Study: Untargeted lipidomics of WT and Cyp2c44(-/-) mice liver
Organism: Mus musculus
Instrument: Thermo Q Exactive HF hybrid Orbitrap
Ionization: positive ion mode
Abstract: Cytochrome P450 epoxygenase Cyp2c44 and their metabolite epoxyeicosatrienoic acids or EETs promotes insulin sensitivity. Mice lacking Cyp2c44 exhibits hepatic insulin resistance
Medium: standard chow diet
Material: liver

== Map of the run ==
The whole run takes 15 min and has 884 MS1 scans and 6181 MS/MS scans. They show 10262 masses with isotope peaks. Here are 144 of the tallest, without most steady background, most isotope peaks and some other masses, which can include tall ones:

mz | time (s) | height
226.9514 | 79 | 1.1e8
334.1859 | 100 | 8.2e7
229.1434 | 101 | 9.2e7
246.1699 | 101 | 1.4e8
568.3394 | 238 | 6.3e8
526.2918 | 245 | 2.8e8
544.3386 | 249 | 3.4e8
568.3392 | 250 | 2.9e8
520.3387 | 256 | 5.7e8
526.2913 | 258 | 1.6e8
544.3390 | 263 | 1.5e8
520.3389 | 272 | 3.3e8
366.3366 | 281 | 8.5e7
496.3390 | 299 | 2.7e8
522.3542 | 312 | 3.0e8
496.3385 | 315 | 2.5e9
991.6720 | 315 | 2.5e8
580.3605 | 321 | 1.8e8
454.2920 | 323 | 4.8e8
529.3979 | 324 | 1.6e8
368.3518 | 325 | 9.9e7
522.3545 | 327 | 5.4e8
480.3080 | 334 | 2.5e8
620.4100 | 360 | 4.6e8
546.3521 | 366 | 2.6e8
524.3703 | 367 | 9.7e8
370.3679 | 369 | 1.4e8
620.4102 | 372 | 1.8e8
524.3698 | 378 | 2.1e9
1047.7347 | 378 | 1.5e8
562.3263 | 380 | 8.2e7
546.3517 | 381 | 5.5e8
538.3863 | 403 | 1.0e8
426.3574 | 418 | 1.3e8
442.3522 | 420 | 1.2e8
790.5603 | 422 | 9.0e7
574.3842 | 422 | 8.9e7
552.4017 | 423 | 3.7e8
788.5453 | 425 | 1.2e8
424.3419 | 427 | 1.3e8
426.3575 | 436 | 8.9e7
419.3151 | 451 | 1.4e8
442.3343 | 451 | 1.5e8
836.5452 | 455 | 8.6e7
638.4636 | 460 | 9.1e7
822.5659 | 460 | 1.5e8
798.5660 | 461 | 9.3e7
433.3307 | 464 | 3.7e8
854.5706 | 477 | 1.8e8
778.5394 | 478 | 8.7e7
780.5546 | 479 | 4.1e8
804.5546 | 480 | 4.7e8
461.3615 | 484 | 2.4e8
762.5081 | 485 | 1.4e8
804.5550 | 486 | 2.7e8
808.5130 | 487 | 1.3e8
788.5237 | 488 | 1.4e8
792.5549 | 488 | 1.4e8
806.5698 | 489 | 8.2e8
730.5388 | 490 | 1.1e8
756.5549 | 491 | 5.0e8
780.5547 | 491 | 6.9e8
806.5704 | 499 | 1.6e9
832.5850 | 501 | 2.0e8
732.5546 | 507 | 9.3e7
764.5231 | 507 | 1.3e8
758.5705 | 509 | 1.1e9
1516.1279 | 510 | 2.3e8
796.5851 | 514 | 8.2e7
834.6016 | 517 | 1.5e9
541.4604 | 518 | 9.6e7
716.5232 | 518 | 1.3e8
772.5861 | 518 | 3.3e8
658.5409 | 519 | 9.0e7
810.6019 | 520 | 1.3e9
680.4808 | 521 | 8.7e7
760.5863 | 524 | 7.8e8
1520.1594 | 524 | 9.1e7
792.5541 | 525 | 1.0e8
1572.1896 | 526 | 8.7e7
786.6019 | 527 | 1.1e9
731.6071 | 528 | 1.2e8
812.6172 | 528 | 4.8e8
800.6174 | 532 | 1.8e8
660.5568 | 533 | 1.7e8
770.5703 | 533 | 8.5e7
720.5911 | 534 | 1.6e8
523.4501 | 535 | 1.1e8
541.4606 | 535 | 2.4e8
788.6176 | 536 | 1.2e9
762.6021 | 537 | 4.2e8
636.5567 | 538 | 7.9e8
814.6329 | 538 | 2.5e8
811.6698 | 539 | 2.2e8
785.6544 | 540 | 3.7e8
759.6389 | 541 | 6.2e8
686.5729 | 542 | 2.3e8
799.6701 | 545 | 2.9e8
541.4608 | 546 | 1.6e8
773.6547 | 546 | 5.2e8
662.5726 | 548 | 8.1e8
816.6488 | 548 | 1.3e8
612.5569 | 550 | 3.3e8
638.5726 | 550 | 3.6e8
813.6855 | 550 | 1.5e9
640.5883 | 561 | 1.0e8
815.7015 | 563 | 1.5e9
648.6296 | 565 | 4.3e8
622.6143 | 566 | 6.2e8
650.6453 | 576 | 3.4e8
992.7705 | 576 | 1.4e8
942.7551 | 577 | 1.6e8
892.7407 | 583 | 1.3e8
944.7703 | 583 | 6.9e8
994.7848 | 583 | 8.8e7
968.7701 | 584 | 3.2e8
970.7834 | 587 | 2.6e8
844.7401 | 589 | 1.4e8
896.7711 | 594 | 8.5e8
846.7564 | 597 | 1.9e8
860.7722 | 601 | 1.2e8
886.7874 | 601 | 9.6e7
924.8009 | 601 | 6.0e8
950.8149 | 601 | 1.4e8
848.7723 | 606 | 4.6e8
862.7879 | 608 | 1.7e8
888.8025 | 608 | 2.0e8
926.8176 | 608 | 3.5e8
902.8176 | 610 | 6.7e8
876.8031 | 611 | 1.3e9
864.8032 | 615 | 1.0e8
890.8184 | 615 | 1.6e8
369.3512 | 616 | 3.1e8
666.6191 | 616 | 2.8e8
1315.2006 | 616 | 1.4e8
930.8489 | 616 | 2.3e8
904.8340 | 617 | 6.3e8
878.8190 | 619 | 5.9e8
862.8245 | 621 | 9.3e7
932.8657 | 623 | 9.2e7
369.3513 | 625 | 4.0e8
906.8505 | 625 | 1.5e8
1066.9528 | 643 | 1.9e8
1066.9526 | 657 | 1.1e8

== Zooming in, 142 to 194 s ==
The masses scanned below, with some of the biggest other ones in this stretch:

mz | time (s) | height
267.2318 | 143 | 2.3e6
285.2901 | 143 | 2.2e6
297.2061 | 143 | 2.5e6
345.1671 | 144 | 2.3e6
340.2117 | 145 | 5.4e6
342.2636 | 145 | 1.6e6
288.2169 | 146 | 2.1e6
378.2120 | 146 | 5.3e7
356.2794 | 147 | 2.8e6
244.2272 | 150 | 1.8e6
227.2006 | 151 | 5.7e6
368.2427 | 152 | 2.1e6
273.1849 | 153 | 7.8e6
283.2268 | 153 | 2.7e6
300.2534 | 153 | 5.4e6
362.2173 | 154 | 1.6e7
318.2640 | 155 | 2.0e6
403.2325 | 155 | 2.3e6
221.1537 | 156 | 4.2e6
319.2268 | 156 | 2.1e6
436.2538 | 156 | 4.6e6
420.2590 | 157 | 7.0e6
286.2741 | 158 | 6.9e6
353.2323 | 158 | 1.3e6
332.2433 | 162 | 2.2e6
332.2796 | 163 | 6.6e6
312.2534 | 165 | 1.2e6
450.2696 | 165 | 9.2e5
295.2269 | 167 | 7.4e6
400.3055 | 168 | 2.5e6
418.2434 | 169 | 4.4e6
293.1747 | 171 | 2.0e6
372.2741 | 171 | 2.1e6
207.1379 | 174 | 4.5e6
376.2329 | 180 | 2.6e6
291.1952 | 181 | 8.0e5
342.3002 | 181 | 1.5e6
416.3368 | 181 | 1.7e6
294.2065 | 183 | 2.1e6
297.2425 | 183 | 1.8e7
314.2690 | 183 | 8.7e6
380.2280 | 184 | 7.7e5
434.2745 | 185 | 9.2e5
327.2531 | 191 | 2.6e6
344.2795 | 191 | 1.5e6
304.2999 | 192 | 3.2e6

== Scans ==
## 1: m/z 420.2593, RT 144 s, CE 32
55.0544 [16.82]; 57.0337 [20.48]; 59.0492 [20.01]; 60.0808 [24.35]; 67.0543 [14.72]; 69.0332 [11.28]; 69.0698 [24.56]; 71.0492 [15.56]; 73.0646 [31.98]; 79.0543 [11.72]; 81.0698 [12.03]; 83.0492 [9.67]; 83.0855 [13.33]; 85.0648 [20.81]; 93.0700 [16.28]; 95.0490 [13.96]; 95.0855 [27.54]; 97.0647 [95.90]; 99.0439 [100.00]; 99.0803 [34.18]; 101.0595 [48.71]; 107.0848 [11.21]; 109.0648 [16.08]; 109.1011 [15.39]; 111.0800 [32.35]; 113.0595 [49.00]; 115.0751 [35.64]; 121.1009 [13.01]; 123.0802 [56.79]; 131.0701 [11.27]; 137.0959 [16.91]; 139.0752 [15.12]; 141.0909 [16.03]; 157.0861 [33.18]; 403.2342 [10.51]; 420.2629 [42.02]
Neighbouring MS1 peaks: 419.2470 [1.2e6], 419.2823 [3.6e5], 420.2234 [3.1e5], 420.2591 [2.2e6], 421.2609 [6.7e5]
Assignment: The ion is C20H38NO8+.
Annotated peaks:
55.0544: C4H7+
57.0337: C3H5O+
59.0492: C3H7O+
67.0543: C5H7+
69.0332: C4H5O+
69.0698: C5H9+
71.0492: C4H7O+
73.0646: C4H9O+
79.0543: C6H7+
81.0698: C6H9+
83.0492: C5H7O+
83.0855: C6H11+
85.0648: C5H9O+
93.0700: C7H9+
95.0490: C6H7O+
95.0855: C7H11+
97.0647: C6H9O+
99.0439: C5H7O2+
99.0803: C6H11O+
101.0595: C5H9O2+
107.0848: C8H11+
109.0648: C7H9O+
109.1011: C8H13+
111.0800: C7H11O+
113.0595: C6H9O2+
115.0751: C6H11O2+
131.0701: C6H11O3+
137.0959: C9H13O+
139.0752: C8H11O2+
141.0909: C8H13O2+
157.0861: C8H13O3+
403.2342: C20H35O8+ (loss of NH3)
420.2629: C20H38NO8+ (precursor)

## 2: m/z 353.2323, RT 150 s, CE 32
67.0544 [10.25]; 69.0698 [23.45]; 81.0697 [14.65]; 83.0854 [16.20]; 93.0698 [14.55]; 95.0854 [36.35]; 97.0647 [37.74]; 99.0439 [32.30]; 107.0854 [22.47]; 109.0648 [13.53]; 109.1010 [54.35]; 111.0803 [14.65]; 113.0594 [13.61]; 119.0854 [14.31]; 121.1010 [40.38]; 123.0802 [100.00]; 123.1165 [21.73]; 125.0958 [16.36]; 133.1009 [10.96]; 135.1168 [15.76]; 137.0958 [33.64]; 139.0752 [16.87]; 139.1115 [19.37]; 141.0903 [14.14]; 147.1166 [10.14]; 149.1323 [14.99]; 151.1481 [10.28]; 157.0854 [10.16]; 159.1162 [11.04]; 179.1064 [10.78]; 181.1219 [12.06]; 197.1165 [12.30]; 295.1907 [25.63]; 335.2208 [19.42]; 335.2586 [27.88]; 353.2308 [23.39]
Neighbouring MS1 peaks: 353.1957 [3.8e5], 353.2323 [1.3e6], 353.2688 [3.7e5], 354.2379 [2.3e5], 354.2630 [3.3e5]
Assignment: The ion is C20H33O5+.
Annotated peaks:
67.0544: C5H7+
69.0698: C5H9+
81.0697: C6H9+
83.0854: C6H11+
93.0698: C7H9+
95.0854: C7H11+
97.0647: C6H9O+
99.0439: C5H7O2+
107.0854: C8H11+
109.0648: C7H9O+
109.1010: C8H13+
111.0803: C7H11O+
113.0594: C6H9O2+
119.0854: C9H11+
125.0958: C8H13O+
133.1009: C10H13+
135.1168: C10H15+
137.0958: C9H13O+
139.0752: C8H11O2+
139.1115: C9H15O+
141.0903: C8H13O2+
147.1166: C11H15+
149.1323: C11H17+
151.1481: C11H19+
157.0854: C8H13O3+
159.1162: C12H15+
179.1064: C11H15O2+
181.1219: C11H17O2+
197.1165: C11H17O3+
295.1907: C17H27O4+ (loss of C3H6O)
335.2208: C20H31O4+ (loss of H2O)
353.2308: C20H33O5+ (precursor)

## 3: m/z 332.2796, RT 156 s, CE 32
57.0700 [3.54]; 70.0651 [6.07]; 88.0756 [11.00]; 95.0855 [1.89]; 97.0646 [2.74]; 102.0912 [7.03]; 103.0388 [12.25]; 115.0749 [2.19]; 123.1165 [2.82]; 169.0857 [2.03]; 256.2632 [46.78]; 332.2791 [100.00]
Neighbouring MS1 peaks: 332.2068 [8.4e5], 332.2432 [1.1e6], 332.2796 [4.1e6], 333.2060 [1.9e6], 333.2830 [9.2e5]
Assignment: The ion is C18H38NO4+.
Annotated peaks:
57.0700: C4H9+
95.0855: C7H11+
97.0646: C6H9O+
103.0388: C4H7O3+
115.0749: C6H11O2+
169.0857: C9H13O3+
256.2632: C16H34NO+ (loss of C2H4O3)
332.2791: C18H38NO4+ (precursor)

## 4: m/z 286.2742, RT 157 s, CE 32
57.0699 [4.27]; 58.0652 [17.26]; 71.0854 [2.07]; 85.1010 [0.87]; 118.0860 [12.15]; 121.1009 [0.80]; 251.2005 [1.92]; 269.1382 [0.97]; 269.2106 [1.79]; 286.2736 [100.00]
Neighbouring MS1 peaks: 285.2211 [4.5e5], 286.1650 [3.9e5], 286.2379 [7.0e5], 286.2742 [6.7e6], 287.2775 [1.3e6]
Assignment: The ion is C17H36NO2+.
Annotated peaks:
57.0699: C4H9+
58.0652: C3H8N+
71.0854: C5H11+
85.1010: C6H13+
118.0860: C5H12NO2+
286.2736: C17H36NO2+ (precursor)
Structure candidates for C17H36NO2 [M]+, most likely first:
2-carboxyethyl-dodecyl-dimethylazanium, CCCCCCCCCCCC[N+](C)(C)CCC(=O)O, p=0.43
none of these, p=0.57

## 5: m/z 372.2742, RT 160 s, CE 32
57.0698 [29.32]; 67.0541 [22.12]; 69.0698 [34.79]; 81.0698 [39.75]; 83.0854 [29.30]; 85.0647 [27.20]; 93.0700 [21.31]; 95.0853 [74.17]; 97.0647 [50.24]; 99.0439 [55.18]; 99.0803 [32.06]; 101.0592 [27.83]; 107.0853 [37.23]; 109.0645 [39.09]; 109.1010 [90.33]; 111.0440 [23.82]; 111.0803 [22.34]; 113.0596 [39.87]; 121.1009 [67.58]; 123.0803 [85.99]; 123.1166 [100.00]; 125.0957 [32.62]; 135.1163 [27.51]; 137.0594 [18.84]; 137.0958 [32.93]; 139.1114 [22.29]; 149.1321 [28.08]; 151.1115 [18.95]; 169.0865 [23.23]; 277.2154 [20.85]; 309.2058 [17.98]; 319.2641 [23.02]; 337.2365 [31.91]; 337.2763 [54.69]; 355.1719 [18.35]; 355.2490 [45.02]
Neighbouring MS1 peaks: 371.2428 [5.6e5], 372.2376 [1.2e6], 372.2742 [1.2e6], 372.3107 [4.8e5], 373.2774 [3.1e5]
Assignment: The ion is C20H38NO5+.
Annotated peaks:
57.0698: C4H9+
67.0541: C5H7+
69.0698: C5H9+
81.0698: C6H9+
83.0854: C6H11+
85.0647: C5H9O+
93.0700: C7H9+
95.0853: C7H11+
97.0647: C6H9O+
99.0439: C5H7O2+
99.0803: C6H11O+
101.0592: C5H9O2+
107.0853: C8H11+
109.0645: C7H9O+
109.1010: C8H13+
111.0440: C6H7O2+
111.0803: C7H11O+
113.0596: C6H9O2+
125.0957: C8H13O+
135.1163: C10H15+
137.0594: C8H9O2+
137.0958: C9H13O+
139.1114: C9H15O+
149.1321: C11H17+
151.1115: C10H15O+
169.0865: C9H13O3+
277.2154: C18H29O2+
309.2058: C18H29O4+
337.2365: C20H33O4+ (loss of H2O + NH3)
355.2490: C20H35O5+ (loss of NH3)

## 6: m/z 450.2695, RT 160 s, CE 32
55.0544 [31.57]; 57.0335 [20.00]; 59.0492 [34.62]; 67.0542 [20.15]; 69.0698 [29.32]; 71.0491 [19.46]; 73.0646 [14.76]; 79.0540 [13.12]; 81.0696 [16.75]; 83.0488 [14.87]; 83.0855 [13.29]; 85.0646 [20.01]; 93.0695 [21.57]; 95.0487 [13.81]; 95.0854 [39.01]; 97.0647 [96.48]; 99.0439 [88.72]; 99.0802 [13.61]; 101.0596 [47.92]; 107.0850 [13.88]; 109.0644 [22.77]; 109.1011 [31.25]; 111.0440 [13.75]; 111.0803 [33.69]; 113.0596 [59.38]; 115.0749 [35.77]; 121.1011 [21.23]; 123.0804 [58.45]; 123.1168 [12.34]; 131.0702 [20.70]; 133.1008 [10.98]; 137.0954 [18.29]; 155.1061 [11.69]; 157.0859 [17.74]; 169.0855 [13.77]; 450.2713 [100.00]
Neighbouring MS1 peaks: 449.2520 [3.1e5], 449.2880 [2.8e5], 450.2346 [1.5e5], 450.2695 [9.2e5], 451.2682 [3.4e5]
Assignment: Likely formula C21H36O9 ([M+NH4]+, ion C21H40NO9+).
Annotated peaks:
55.0544: C4H7+
57.0335: C3H5O+
59.0492: C3H7O+
67.0542: C5H7+
69.0698: C5H9+
71.0491: C4H7O+
73.0646: C4H9O+
79.0540: C6H7+
81.0696: C6H9+
83.0488: C5H7O+
83.0855: C6H11+
85.0646: C5H9O+
93.0695: C7H9+
95.0487: C6H7O+
95.0854: C7H11+
97.0647: C6H9O+
99.0439: C5H7O2+
99.0802: C6H11O+
101.0596: C5H9O2+
107.0850: C8H11+
109.0644: C7H9O+
109.1011: C8H13+
111.0440: C6H7O2+
111.0803: C7H11O+
113.0596: C6H9O2+
115.0749: C6H11O2+
131.0702: C6H11O3+
133.1008: C10H13+
137.0954: C9H13O+
155.1061: C9H15O2+
157.0859: C8H13O3+
169.0855: C9H13O3+
450.2713: C21H40NO9+ (precursor)

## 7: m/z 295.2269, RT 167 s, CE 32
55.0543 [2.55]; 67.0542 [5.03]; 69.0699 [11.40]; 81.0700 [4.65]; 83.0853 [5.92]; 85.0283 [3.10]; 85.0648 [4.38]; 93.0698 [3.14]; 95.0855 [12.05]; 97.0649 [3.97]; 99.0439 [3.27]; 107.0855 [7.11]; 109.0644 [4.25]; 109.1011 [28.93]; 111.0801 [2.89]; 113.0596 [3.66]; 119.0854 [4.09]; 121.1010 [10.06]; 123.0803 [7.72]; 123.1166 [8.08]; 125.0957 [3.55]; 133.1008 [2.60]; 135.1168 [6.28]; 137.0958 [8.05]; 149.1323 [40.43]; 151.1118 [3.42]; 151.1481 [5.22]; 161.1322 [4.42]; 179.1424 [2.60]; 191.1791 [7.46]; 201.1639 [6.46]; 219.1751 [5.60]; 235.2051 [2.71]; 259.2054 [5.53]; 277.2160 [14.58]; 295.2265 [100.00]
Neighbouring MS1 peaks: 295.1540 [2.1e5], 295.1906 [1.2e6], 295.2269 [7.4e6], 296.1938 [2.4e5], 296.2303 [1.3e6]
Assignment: The ion is C18H31O3+.
Annotated peaks:
55.0543: C4H7+
67.0542: C5H7+
69.0699: C5H9+
81.0700: C6H9+
83.0853: C6H11+
85.0283: C4H5O2+
85.0648: C5H9O+
93.0698: C7H9+
95.0855: C7H11+
97.0649: C6H9O+
99.0439: C5H7O2+
107.0855: C8H11+
109.0644: C7H9O+
109.1011: C8H13+
111.0801: C7H11O+
113.0596: C6H9O2+
119.0854: C9H11+
125.0957: C8H13O+
133.1008: C10H13+
135.1168: C10H15+
137.0958: C9H13O+
149.1323: C11H17+
151.1118: C10H15O+
151.1481: C11H19+
161.1322: C12H17+
179.1424: C12H19O+
191.1791: C14H23+
201.1639: C15H21+
219.1751: C15H23O+ (loss of C3H8O2)
235.2051: C16H27O+ (loss of C2H4O2)
259.2054: C18H27O+ (loss of 2 H2O)
277.2160: C18H29O2+ (loss of H2O)
295.2265: C18H31O3+ (precursor)

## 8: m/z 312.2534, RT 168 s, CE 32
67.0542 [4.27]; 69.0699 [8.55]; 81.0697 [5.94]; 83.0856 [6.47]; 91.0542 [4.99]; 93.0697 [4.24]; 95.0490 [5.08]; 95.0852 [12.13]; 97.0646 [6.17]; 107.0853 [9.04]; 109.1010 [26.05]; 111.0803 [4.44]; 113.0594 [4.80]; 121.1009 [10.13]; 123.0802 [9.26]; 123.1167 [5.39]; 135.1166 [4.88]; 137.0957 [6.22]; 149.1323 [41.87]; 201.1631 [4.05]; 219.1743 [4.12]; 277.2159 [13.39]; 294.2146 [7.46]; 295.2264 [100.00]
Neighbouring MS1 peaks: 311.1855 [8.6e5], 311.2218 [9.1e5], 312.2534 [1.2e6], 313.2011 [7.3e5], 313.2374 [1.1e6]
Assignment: Likely formula C18H30O3 ([M+NH4]+, ion C18H34NO3+).
Annotated peaks:
67.0542: C5H7+
69.0699: C5H9+
81.0697: C6H9+
83.0856: C6H11+
91.0542: C7H7+
93.0697: C7H9+
95.0490: C6H7O+
95.0852: C7H11+
97.0646: C6H9O+
107.0853: C8H11+
109.1010: C8H13+
111.0803: C7H11O+
113.0594: C6H9O2+
135.1166: C10H15+
137.0957: C9H13O+
149.1323: C11H17+
201.1631: C15H21+
219.1743: C15H23O+
277.2159: C18H29O2+ (loss of H2O + NH3)
295.2264: C18H31O3+ (loss of NH3)

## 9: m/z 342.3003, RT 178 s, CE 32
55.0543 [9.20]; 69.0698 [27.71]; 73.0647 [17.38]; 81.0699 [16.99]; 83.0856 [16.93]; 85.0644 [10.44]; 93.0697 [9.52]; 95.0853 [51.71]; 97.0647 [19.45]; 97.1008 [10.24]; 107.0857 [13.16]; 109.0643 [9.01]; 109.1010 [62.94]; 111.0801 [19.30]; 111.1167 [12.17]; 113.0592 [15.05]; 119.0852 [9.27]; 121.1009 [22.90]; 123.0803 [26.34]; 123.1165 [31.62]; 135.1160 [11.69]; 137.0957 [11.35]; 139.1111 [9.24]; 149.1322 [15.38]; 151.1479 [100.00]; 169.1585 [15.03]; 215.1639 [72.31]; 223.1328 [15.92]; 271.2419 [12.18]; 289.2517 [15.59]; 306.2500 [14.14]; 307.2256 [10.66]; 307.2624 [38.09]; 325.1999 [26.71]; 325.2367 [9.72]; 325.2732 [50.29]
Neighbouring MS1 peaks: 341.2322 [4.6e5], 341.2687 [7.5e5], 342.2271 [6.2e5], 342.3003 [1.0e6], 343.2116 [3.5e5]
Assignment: Likely formula C20H36O3 ([M+NH4]+, ion C20H40NO3+).
Annotated peaks:
55.0543: C4H7+
69.0698: C5H9+
73.0647: C4H9O+
81.0699: C6H9+
83.0856: C6H11+
85.0644: C5H9O+
93.0697: C7H9+
95.0853: C7H11+
97.0647: C6H9O+
97.1008: C7H13+
107.0857: C8H11+
109.0643: C7H9O+
109.1010: C8H13+
111.0801: C7H11O+
111.1167: C8H15+
113.0592: C6H9O2+
119.0852: C9H11+
135.1160: C10H15+
137.0957: C9H13O+
139.1111: C9H15O+
149.1322: C11H17+
151.1479: C11H19+
169.1585: C11H21O+
215.1639: C12H23O3+
271.2419: C20H31+
289.2517: C20H33O+ (loss of 2 H2O + NH3)
307.2624: C20H35O2+ (loss of H2O + NH3)
325.2732: C20H37O3+ (loss of NH3)

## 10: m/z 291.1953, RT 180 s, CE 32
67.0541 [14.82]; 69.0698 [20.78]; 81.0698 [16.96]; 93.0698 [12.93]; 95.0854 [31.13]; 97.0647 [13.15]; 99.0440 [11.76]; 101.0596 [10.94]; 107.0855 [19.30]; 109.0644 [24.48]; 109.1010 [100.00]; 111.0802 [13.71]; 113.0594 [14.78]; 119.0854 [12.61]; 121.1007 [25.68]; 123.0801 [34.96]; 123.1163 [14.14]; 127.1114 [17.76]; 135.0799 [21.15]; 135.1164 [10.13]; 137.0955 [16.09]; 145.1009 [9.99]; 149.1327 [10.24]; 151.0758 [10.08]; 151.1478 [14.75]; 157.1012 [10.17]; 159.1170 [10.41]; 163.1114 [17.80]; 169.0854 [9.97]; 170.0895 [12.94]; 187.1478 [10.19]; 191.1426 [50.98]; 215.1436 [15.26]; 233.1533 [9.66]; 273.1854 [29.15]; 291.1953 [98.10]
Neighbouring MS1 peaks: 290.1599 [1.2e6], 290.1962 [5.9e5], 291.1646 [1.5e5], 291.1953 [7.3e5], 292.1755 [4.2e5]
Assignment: The ion is C18H27O3+.
Annotated peaks:
67.0541: C5H7+
69.0698: C5H9+
81.0698: C6H9+
93.0698: C7H9+
95.0854: C7H11+
97.0647: C6H9O+
99.0440: C5H7O2+
101.0596: C5H9O2+
107.0855: C8H11+
109.0644: C7H9O+
109.1010: C8H13+
111.0802: C7H11O+
113.0594: C6H9O2+
119.0854: C9H11+
127.1114: C8H15O+
135.0799: C9H11O+
135.1164: C10H15+
137.0955: C9H13O+
145.1009: C11H13+
149.1327: C11H17+
151.0758: C9H11O2+
151.1478: C11H19+
157.1012: C12H13+
159.1170: C12H15+
163.1114: C11H15O+
169.0854: C9H13O3+
187.1478: C14H19+
191.1426: C13H19O+
215.1436: C15H19O+ (loss of C3H8O2)
233.1533: C15H21O2+ (loss of C3H6O)
273.1854: C18H25O2+ (loss of H2O)
291.1953: C18H27O3+ (precursor)

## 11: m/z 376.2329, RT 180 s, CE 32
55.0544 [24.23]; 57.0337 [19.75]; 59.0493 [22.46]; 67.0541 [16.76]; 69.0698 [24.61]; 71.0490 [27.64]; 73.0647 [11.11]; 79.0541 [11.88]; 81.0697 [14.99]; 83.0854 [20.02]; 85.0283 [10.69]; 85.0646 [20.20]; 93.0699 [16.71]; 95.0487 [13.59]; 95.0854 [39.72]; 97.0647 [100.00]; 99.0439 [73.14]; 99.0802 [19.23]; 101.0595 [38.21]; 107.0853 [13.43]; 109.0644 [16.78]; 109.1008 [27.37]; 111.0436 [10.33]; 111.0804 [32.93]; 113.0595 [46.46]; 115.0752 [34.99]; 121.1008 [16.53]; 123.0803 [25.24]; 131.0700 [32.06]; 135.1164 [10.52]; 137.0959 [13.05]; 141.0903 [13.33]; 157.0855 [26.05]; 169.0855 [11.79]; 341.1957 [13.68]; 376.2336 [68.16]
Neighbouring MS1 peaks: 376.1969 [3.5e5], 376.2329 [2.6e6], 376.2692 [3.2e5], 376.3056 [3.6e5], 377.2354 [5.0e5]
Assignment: The ion is C18H34NO7+.
Annotated peaks:
55.0544: C4H7+
57.0337: C3H5O+
59.0493: C3H7O+
67.0541: C5H7+
69.0698: C5H9+
71.0490: C4H7O+
73.0647: C4H9O+
79.0541: C6H7+
81.0697: C6H9+
83.0854: C6H11+
85.0283: C4H5O2+
85.0646: C5H9O+
93.0699: C7H9+
95.0487: C6H7O+
95.0854: C7H11+
97.0647: C6H9O+
99.0439: C5H7O2+
99.0802: C6H11O+
101.0595: C5H9O2+
107.0853: C8H11+
109.0644: C7H9O+
109.1008: C8H13+
111.0436: C6H7O2+
111.0804: C7H11O+
113.0595: C6H9O2+
115.0752: C6H11O2+
131.0700: C6H11O3+
135.1164: C10H15+
137.0959: C9H13O+
141.0903: C8H13O2+
157.0855: C8H13O3+
169.0855: C9H13O3+
341.1957: C18H29O6+ (loss of H2O + NH3)
376.2336: C18H34NO7+ (precursor)

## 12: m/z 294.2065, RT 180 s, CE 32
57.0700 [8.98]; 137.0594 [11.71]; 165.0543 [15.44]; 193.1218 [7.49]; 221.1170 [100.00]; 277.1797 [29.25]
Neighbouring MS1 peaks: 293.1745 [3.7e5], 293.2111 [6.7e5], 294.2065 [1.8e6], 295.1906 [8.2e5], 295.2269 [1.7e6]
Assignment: The ion is C17H28NO3+.
Annotated peaks:
57.0700: C4H9+
137.0594: C8H9O2+
165.0543: C9H9O3+
193.1218: C12H17O2+
221.1170: C13H17O3+ (loss of C4H11N)
277.1797: C17H25O3+ (loss of NH3)

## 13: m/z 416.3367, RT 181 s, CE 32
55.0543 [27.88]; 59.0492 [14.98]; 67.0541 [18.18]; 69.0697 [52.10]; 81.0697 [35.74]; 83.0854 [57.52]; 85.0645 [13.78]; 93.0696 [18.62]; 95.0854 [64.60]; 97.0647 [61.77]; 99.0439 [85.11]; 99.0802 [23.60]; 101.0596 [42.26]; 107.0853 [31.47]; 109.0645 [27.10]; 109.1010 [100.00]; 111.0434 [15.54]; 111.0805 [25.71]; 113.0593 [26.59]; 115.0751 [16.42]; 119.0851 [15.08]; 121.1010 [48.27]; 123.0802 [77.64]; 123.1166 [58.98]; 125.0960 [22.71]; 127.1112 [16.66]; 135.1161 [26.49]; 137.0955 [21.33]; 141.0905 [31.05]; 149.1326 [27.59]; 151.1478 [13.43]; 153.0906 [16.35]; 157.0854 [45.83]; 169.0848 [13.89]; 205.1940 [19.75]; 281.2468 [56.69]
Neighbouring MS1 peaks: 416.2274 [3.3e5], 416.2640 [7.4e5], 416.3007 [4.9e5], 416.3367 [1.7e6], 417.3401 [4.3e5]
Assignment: Likely formula C23H42O5 ([M+NH4]+, ion C23H46NO5+).
Annotated peaks:
55.0543: C4H7+
59.0492: C3H7O+
67.0541: C5H7+
69.0697: C5H9+
81.0697: C6H9+
83.0854: C6H11+
85.0645: C5H9O+
93.0696: C7H9+
95.0854: C7H11+
97.0647: C6H9O+
99.0439: C5H7O2+
99.0802: C6H11O+
101.0596: C5H9O2+
107.0853: C8H11+
109.0645: C7H9O+
109.1010: C8H13+
111.0434: C6H7O2+
111.0805: C7H11O+
113.0593: C6H9O2+
115.0751: C6H11O2+
119.0851: C9H11+
125.0960: C8H13O+
127.1112: C8H15O+
135.1161: C10H15+
137.0955: C9H13O+
141.0905: C8H13O2+
149.1326: C11H17+
151.1478: C11H19+
153.0906: C9H13O2+
157.0854: C8H13O3+
169.0848: C9H13O3+
205.1940: C15H25+
281.2468: C18H33O2+

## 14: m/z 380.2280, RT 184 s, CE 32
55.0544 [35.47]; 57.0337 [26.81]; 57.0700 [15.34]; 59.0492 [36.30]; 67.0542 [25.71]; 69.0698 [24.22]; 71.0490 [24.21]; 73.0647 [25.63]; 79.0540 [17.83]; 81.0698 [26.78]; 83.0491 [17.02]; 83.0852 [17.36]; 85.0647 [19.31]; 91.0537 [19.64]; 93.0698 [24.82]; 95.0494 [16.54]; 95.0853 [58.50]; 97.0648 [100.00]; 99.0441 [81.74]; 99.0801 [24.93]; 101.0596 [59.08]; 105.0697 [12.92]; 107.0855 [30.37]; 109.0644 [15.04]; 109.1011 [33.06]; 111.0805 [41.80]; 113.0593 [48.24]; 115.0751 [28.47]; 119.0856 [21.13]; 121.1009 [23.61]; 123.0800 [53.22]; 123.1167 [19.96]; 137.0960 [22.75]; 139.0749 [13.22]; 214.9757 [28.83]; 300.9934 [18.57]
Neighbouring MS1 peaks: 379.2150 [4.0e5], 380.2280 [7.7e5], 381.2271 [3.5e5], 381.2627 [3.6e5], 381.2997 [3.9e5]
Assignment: Likely formula C17H30O8 ([M+NH4]+, ion C17H34NO8+).
Annotated peaks:
55.0544: C4H7+
57.0337: C3H5O+
57.0700: C4H9+
59.0492: C3H7O+
67.0542: C5H7+
69.0698: C5H9+
71.0490: C4H7O+
73.0647: C4H9O+
79.0540: C6H7+
81.0698: C6H9+
83.0491: C5H7O+
83.0852: C6H11+
85.0647: C5H9O+
91.0537: C7H7+
93.0698: C7H9+
95.0494: C6H7O+
95.0853: C7H11+
97.0648: C6H9O+
99.0441: C5H7O2+
99.0801: C6H11O+
101.0596: C5H9O2+
105.0697: C8H9+
107.0855: C8H11+
109.0644: C7H9O+
109.1011: C8H13+
111.0805: C7H11O+
113.0593: C6H9O2+
115.0751: C6H11O2+
119.0856: C9H11+
137.0960: C9H13O+
139.0749: C8H11O2+

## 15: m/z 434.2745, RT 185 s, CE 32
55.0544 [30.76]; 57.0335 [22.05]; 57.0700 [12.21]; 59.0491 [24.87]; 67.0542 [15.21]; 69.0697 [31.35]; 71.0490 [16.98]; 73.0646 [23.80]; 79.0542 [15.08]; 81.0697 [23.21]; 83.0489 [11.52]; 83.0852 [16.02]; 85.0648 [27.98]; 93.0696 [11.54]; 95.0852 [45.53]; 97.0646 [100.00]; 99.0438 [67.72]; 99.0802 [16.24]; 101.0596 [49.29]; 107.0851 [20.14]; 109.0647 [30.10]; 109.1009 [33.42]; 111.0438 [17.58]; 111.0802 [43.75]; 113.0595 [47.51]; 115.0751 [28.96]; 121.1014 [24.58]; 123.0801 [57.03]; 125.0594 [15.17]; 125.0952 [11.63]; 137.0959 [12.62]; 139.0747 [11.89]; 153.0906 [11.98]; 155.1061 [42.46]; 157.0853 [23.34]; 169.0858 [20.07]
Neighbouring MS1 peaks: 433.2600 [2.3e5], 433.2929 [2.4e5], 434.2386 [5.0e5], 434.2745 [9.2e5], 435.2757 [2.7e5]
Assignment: Likely formula C21H36O8 ([M+NH4]+, ion C21H40NO8+).
Annotated peaks:
55.0544: C4H7+
57.0335: C3H5O+
57.0700: C4H9+
59.0491: C3H7O+
67.0542: C5H7+
69.0697: C5H9+
71.0490: C4H7O+
73.0646: C4H9O+
79.0542: C6H7+
81.0697: C6H9+
83.0489: C5H7O+
83.0852: C6H11+
85.0648: C5H9O+
93.0696: C7H9+
95.0852: C7H11+
97.0646: C6H9O+
99.0438: C5H7O2+
99.0802: C6H11O+
101.0596: C5H9O2+
107.0851: C8H11+
109.0647: C7H9O+
109.1009: C8H13+
111.0438: C6H7O2+
111.0802: C7H11O+
113.0595: C6H9O2+
115.0751: C6H11O2+
125.0594: C7H9O2+
125.0952: C8H13O+
137.0959: C9H13O+
139.0747: C8H11O2+
153.0906: C9H13O2+
155.1061: C9H15O2+
157.0853: C8H13O3+
169.0858: C9H13O3+

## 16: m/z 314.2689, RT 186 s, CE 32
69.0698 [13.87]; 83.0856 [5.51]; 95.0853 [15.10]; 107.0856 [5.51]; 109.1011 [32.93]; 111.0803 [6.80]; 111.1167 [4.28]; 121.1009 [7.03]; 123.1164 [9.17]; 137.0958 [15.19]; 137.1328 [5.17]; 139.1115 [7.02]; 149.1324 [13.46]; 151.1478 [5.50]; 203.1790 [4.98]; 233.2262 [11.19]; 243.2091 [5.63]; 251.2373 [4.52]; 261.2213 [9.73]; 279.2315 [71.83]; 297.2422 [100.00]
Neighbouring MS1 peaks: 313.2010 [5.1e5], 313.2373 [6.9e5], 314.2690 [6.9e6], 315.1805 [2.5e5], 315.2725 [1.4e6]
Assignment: Likely formula C18H32O3 ([M+NH4]+, ion C18H36NO3+).
Annotated peaks:
69.0698: C5H9+
83.0856: C6H11+
95.0853: C7H11+
107.0856: C8H11+
109.1011: C8H13+
111.0803: C7H11O+
111.1167: C8H15+
137.0958: C9H13O+
137.1328: C10H17+
139.1115: C9H15O+
149.1324: C11H17+
151.1478: C11H19+
203.1790: C15H23+
233.2262: C17H29+
243.2091: C18H27+
251.2373: C17H31O+ (loss of CH5NO2)
261.2213: C18H29O+ (loss of 2 H2O + NH3)
279.2315: C18H31O2+ (loss of H2O + NH3)
297.2422: C18H33O3+ (loss of NH3)

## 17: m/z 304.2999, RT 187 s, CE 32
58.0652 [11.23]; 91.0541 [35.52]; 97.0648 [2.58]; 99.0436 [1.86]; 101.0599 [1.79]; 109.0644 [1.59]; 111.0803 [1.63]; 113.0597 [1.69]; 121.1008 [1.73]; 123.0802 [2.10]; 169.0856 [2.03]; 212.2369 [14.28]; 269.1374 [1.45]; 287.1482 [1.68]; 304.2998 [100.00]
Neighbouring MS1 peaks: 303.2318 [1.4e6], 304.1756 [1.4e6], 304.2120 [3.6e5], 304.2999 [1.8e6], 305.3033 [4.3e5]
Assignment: Benzododecinium, CCCCCCCCCCCC[N+](C)(C)Cc1ccccc1 or a close isomer (C21H38N, [M]+).
Annotated peaks:
58.0652: C3H8N+
91.0541: C7H7+
212.2369: C14H30N+ (loss of C7H8)
304.2998: C21H38N+ (precursor)

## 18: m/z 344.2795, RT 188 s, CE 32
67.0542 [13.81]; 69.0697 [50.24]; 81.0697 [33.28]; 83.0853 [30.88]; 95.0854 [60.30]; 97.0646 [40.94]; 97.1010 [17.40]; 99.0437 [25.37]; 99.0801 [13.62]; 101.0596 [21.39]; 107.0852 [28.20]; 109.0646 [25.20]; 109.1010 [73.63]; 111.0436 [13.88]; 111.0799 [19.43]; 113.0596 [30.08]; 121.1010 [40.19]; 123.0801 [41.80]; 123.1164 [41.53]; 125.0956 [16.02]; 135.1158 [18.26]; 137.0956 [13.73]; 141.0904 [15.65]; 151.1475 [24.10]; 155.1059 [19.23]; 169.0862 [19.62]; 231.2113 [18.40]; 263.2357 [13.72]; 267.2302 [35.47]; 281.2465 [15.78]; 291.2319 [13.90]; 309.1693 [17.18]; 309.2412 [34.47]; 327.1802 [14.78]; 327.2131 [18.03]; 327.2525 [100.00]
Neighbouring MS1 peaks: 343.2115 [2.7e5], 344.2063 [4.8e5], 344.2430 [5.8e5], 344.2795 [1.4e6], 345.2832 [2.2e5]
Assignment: The ion is C19H38NO4+.
Annotated peaks:
67.0542: C5H7+
69.0697: C5H9+
81.0697: C6H9+
83.0853: C6H11+
95.0854: C7H11+
97.0646: C6H9O+
97.1010: C7H13+
99.0437: C5H7O2+
99.0801: C6H11O+
101.0596: C5H9O2+
107.0852: C8H11+
109.0646: C7H9O+
109.1010: C8H13+
111.0436: C6H7O2+
111.0799: C7H11O+
113.0596: C6H9O2+
125.0956: C8H13O+
135.1158: C10H15+
137.0956: C9H13O+
141.0904: C8H13O2+
151.1475: C11H19+
155.1059: C9H15O2+
169.0862: C9H13O3+
231.2113: C17H27+
263.2357: C18H31O+
267.2302: C17H31O2+ (loss of C2H7NO2)
281.2465: C18H33O2+ (loss of CH5NO2)
291.2319: C19H31O2+ (loss of 2 H2O + NH3)
309.2412: C19H33O3+ (loss of H2O + NH3)
327.2525: C19H35O4+ (loss of NH3)

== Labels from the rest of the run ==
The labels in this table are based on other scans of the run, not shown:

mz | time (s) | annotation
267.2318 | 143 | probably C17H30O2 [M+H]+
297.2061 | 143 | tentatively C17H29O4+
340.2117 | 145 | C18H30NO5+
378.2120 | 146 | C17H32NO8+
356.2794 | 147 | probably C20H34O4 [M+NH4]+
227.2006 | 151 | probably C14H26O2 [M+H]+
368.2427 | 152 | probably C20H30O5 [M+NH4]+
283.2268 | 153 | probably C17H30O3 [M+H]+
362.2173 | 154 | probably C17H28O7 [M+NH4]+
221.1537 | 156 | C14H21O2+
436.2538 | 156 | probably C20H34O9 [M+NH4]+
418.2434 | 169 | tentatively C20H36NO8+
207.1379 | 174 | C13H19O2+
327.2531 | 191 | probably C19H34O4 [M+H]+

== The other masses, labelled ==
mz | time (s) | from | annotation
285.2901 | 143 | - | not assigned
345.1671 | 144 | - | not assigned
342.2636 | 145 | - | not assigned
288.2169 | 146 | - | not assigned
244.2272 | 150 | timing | probably [M+NH4]+ of the molecule that gives 227.2006 (C14H26O2)
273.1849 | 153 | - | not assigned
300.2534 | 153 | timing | probably [M+NH4]+ of the molecule that gives 283.2268 (C17H30O3)
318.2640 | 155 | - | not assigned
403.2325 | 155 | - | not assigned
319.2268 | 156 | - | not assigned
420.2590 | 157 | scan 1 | C20H38NO8+
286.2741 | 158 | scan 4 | C17H36NO2+
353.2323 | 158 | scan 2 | C20H33O5+
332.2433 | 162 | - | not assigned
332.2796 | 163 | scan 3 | C18H38NO4+
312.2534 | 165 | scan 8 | probably C18H30O3 [M+NH4]+
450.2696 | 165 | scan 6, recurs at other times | probably C21H36O9 [M+NH4]+ (perhaps background, or a peak's tail)
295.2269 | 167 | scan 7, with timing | probably [M+H]+ of the molecule that gives 312.2534 (C18H30O3)
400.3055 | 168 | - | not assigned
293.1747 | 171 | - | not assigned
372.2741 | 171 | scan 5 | C20H38NO5+
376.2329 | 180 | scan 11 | C18H34NO7+
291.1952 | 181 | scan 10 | C18H27O3+
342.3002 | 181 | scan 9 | probably C20H36O3 [M+NH4]+
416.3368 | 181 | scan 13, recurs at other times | probably C23H42O5 [M+NH4]+ (perhaps background, or a peak's tail)
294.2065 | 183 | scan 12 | C17H28NO3+
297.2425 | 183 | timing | probably [M+H]+ of the molecule that gives 314.2690 (C18H32O3)
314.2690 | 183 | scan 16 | probably C18H32O3 [M+NH4]+
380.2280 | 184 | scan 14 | probably C17H30O8 [M+NH4]+
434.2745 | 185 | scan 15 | probably C21H36O8 [M+NH4]+
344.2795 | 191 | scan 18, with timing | probably [M+NH4]+ of the molecule that gives 327.2531 (C19H34O4)
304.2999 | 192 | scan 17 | Benzododecinium or an isomer, C21H38N [M]+, usually a lab contaminant

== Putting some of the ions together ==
- At 151 s, 2 masses probably come from one molecule, C14H26O2: 227.2006 [M+H]+ and 244.2272 [M+NH4]+.
- At 153 s, 2 masses probably come from one molecule, C17H30O3: 283.2268 [M+H]+ and 300.2534 [M+NH4]+.
- At 165 s, 2 masses probably come from one molecule, C18H30O3: 312.2534 [M+NH4]+ and 295.2269 [M+H]+.
- At 183 s, 2 masses probably come from one molecule, C18H32O3: 314.2690 [M+NH4]+ and 297.2425 [M+H]+.
- At 191 s, 2 masses probably come from one molecule, C19H34O4: 327.2531 [M+H]+ and 344.2795 [M+NH4]+.